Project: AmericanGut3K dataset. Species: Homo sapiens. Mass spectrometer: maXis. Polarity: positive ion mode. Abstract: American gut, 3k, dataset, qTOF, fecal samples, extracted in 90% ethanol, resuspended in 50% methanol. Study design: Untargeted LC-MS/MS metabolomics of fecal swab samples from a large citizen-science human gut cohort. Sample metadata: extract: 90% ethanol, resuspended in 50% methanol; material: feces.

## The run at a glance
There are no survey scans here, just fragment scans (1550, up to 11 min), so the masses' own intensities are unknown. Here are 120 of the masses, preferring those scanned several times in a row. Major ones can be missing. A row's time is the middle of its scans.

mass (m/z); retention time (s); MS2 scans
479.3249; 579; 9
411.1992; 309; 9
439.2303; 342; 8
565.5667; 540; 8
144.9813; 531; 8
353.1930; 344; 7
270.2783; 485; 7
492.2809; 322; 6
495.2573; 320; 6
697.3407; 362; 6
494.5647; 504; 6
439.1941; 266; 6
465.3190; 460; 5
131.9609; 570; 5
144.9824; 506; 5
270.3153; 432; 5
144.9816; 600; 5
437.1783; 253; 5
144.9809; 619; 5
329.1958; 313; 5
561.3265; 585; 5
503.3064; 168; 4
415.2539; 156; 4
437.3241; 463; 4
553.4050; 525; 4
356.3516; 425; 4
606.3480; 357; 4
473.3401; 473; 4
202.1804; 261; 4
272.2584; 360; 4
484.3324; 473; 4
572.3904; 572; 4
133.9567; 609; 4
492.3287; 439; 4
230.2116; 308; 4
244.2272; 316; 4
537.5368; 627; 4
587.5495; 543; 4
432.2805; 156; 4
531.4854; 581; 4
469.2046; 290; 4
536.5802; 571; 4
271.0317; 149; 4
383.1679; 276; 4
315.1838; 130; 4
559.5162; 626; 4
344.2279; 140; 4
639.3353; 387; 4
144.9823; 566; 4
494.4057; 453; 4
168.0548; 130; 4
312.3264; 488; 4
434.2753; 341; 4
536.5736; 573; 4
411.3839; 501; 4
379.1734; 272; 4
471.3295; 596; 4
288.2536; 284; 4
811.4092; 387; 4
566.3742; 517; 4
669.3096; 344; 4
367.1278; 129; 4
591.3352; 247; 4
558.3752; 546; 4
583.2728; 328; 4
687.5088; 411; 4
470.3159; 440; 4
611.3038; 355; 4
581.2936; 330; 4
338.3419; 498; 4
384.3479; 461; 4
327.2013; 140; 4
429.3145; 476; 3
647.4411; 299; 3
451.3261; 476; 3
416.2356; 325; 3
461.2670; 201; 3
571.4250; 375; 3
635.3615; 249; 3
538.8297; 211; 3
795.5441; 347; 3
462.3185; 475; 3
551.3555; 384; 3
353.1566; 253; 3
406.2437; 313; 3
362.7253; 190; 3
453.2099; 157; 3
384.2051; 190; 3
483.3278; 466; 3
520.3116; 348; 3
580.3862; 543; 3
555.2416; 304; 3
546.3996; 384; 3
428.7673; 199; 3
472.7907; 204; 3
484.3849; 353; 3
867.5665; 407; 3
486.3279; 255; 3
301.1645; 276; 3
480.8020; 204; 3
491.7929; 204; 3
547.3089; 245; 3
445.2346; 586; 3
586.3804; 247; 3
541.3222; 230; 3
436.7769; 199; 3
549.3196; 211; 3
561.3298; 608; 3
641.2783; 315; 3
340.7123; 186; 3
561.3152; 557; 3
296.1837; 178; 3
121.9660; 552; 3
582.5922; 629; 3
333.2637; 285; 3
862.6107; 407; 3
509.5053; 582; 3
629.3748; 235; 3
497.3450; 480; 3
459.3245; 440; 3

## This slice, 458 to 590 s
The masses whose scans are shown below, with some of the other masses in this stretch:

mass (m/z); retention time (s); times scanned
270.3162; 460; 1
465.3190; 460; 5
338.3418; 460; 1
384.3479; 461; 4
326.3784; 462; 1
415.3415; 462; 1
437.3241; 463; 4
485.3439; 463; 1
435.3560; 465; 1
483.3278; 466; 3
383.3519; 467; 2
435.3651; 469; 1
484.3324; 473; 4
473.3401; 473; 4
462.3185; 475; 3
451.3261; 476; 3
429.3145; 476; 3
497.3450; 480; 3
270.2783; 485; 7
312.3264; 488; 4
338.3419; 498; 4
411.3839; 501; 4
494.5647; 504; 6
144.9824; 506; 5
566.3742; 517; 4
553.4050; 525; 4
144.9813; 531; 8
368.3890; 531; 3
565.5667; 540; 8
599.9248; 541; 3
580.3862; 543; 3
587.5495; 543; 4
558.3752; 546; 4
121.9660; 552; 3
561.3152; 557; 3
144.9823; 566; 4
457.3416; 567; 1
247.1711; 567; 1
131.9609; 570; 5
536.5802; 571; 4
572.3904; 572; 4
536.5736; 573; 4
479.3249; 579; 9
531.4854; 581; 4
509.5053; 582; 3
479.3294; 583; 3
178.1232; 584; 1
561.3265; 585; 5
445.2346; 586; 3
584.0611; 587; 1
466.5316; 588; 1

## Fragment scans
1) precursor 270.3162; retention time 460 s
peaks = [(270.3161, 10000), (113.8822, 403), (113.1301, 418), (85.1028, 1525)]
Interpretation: Ion formula probably C18H40N+.

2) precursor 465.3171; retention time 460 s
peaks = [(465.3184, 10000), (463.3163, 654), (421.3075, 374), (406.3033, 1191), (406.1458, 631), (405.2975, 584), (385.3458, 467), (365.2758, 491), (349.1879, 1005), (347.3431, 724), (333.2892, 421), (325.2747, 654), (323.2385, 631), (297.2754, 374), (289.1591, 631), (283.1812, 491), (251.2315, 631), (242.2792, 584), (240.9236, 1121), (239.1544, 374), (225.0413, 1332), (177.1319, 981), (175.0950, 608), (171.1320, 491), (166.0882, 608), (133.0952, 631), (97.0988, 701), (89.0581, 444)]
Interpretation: Ion formula probably C25H46NaO6+. A better scan would help confirm this.

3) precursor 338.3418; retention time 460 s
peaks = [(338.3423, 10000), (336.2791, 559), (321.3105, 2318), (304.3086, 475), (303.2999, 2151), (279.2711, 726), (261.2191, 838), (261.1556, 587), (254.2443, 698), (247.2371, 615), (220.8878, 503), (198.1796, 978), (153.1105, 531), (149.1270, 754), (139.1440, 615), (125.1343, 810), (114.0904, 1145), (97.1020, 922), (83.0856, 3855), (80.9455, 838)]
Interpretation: Composition C22H44NO+; not identified further.

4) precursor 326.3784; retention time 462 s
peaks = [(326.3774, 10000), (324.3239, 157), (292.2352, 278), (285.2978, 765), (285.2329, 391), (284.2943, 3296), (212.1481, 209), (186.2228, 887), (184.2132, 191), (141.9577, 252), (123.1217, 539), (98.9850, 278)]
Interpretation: Ion formula probably C22H48N+. A better scan would help confirm this.

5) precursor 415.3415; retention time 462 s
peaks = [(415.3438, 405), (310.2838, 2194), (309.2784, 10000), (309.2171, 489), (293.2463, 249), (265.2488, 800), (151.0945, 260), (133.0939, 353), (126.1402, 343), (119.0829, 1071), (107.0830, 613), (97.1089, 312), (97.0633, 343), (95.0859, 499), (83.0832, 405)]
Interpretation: [M+H]+ of C24H46O5; a weak lead is 2-[2-(2-hydroxyethoxy)ethoxy]ethyl (Z)-octadec-9-enoate, CCCCCCCCC=CCCCCCCCC(=O)OCCOCCOCCO or something close to it. Confidence 0.55. Likely class: Fatty Acyls. A better scan would help confirm this.
Annotated peaks: 415.3438 precursor; 309.2784 C20H37O2+; 95.0859 C7H11+

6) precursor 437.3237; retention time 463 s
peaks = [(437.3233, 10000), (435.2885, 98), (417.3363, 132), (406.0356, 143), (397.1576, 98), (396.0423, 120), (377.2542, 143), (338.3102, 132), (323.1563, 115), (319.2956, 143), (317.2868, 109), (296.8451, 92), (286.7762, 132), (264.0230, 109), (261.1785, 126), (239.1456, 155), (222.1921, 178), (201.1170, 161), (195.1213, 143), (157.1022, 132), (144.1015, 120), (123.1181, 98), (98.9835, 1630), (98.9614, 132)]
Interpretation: Elutes with scan 5, and the two masses fit one molecule, C24H46O5, as [M+H]+ there and [M+Na]+ here. The ion is then C24H46NaO5+.
Annotated peaks: 437.3233 precursor; 319.2956 C20H40NaO+; 195.1213 C8H19O5+

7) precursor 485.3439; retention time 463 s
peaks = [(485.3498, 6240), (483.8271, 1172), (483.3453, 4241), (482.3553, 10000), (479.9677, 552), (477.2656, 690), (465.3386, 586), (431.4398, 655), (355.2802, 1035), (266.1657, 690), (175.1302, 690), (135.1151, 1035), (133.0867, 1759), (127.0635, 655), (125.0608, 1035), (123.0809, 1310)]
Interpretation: Ion formula probably C27H49O7+. A better scan would help confirm this. Much of the strong signal is not assigned to this ion.

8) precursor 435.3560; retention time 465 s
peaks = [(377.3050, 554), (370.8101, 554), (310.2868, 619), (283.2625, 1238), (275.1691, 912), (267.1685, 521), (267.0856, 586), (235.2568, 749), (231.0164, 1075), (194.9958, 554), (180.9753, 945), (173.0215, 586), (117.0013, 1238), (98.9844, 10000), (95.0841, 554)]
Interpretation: Ion formula probably C24H48N2NaO3+. A better scan would help confirm this. Confidence 0.65.
Candidates for C24H48N2O3 [M+Na]+, with the chance of each: 2-amino-6-(octadecanoylamino)hexanoic acid, CCCCCCCCCCCCCCCCCC(=O)NCCCCC(N)C(=O)O (0.33); not listed (0.67)
Annotated peaks: 283.2625 C18H35O2+; 267.1685 C12H24N2NaO3+

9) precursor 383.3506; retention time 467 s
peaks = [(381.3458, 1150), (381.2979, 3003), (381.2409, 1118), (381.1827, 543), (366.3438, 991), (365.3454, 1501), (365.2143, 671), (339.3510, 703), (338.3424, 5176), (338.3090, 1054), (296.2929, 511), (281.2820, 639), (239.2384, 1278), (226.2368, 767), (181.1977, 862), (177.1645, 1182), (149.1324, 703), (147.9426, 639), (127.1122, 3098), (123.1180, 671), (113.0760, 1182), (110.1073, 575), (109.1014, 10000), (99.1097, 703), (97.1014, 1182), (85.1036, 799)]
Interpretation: Likely formula C24H46O3 ([M+H]+, ion C24H47O3+). A better scan would help confirm this. Confidence 0.74.
Annotated peaks: 281.2820 C19H37O+; 177.1645 C13H21+; 149.1324 C11H17+; 127.1122 C8H15O+; 109.1014 C8H13+; 97.1014 C7H13+

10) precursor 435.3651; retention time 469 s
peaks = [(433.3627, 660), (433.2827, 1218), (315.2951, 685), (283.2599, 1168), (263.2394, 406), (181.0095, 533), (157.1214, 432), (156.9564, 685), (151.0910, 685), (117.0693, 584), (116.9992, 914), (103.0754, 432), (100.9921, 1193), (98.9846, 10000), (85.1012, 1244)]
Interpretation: Small ions: 117.0693 C9H9+, 85.1012 C6H13+. No formula scored well. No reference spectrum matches.

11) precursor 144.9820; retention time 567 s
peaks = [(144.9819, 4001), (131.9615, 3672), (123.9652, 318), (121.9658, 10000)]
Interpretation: Reads as inorganic or metal-containing ion. Confidence 0.80.

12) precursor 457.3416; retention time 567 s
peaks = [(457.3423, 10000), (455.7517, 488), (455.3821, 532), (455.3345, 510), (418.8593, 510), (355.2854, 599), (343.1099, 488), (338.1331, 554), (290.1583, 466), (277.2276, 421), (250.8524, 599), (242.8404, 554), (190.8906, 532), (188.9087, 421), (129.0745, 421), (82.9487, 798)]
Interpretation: Ion formula probably C28H45N2O3+. A better scan would help confirm this.

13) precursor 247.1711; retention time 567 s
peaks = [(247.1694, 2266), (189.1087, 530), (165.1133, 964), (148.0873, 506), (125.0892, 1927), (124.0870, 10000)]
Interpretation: Ion formula probably C16H23O2+. Confidence 0.54.

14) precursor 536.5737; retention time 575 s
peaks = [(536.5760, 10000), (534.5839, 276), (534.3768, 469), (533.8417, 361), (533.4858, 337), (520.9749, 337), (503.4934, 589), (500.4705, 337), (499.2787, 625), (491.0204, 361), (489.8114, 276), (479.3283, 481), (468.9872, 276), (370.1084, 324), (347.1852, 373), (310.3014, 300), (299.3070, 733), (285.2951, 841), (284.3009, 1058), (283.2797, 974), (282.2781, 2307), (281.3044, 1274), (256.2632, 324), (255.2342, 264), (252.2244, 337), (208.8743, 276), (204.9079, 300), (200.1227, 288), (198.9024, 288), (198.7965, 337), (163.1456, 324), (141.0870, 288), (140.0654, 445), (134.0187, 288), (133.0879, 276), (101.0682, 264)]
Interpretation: Ion formula probably C36H74NO+. A better scan would help confirm this.

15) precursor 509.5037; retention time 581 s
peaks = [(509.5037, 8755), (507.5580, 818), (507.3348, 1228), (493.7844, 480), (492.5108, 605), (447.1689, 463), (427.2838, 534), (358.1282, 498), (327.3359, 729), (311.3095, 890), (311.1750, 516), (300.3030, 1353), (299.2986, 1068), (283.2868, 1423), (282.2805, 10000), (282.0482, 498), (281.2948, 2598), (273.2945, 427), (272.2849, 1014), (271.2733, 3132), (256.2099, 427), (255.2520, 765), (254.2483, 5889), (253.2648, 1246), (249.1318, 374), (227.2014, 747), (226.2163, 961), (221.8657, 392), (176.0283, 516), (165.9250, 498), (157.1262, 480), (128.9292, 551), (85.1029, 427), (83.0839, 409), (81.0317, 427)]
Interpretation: Ion formula probably C32H65N2O2+. A better scan would help confirm this.

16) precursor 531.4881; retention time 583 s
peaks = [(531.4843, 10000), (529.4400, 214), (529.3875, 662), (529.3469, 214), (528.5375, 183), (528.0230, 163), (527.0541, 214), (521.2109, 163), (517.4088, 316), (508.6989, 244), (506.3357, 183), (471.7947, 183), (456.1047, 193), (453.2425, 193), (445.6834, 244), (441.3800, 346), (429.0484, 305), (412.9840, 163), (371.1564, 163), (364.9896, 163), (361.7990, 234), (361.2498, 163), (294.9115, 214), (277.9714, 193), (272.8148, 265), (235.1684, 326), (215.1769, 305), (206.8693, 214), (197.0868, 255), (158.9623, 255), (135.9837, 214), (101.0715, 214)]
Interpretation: Ion formula probably C32H64N2NaO2+. This ion alone may not settle the call.

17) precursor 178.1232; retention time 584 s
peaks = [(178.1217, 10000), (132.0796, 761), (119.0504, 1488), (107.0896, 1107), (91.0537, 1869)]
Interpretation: Composition C11H16NO+; not identified further. A better scan would help confirm this. Confidence 0.93.
Annotated peaks: 178.1217 precursor; 132.0796 C9H10N+ (C2H6O lost); 91.0537 C7H7+ (C4H9NO lost)

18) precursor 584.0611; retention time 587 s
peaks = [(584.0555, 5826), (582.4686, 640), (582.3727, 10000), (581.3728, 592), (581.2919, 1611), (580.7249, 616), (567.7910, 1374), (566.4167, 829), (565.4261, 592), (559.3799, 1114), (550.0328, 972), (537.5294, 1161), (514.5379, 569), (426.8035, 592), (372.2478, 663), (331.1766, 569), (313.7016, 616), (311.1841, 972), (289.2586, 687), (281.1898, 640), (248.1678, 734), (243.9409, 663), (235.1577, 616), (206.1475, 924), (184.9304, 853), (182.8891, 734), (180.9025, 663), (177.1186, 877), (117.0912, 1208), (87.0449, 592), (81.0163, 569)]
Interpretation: Small ions: 117.0912 C6H13O2+, 87.0449 C4H7O2+. No formula scored well. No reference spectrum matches.

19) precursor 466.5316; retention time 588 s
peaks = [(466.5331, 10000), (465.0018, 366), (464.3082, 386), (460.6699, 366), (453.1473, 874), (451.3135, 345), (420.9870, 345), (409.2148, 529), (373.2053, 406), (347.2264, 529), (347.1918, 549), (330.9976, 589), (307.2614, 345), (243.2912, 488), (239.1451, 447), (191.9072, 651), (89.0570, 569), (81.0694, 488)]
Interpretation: Ion formula probably C32H68N+. A better scan would help confirm this.

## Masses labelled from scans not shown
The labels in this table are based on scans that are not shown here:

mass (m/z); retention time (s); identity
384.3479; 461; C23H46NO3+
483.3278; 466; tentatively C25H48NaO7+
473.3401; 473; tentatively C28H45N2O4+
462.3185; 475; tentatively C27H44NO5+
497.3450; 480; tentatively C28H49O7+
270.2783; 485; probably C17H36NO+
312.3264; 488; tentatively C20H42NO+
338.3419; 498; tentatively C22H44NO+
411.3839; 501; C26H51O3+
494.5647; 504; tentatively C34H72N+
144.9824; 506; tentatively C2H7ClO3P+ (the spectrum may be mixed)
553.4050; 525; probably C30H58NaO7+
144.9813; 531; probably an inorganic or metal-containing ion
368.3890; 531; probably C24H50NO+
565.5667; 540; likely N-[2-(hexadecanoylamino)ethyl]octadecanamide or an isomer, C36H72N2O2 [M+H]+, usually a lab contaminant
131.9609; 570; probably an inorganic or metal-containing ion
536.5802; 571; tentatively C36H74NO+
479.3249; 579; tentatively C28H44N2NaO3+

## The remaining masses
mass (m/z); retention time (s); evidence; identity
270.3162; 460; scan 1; tentatively C18H40N+
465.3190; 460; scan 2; tentatively C25H46NaO6+
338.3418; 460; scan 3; probably C22H44NO+
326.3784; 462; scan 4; tentatively C22H48N+
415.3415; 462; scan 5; tentatively 2-[2-(2-hydroxyethoxy)ethoxy]ethyl (Z)-octadec-9-enoate or an isomer, C24H46O5 [M+H]+, usually a lab contaminant
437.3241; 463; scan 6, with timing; probably [M+Na]+ of the molecule that gives 415.3415 (C24H46O5), usually a lab contaminant
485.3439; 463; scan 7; tentatively C27H49O7+ (the spectrum may be mixed)
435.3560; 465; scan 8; tentatively C24H48N2NaO3+
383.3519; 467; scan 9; probably C24H46O3 [M+H]+
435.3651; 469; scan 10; unlabelled
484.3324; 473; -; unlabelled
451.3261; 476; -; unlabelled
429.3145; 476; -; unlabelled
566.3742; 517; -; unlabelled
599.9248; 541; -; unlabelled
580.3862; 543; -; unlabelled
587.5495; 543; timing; probably [M+Na]+ of the molecule that gives 565.5667 (likely N-[2-(hexadecanoylamino)ethyl]octadecanamide or an isomer), usually a lab contaminant
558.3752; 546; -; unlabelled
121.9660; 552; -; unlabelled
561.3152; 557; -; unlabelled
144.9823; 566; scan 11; probably an inorganic or metal-containing ion
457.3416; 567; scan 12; tentatively C28H45N2O3+
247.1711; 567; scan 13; tentatively C16H23O2+
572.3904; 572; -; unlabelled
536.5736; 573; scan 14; tentatively C36H74NO+
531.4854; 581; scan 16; tentatively C32H64N2NaO2+
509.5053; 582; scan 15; tentatively C32H65N2O2+
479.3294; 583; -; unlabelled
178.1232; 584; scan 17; probably C11H16NO+
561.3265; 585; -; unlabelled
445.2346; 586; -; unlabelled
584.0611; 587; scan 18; unlabelled
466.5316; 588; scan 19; tentatively C32H68N+

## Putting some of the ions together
- At 462 s, 2 masses probably come from one molecule, tentatively 2-[2-(2-hydroxyethoxy)ethoxy]ethyl (Z)-octadec-9-enoate or an isomer (C24H46O5), usually a lab contaminant: 415.3415 [M+H]+ and 437.3241 [M+Na]+.
- At 540 s, 2 masses probably come from one molecule, likely N-[2-(hexadecanoylamino)ethyl]octadecanamide or an isomer (C36H72N2O2), usually a lab contaminant: 565.5667 [M+H]+ and 587.5495 [M+Na]+.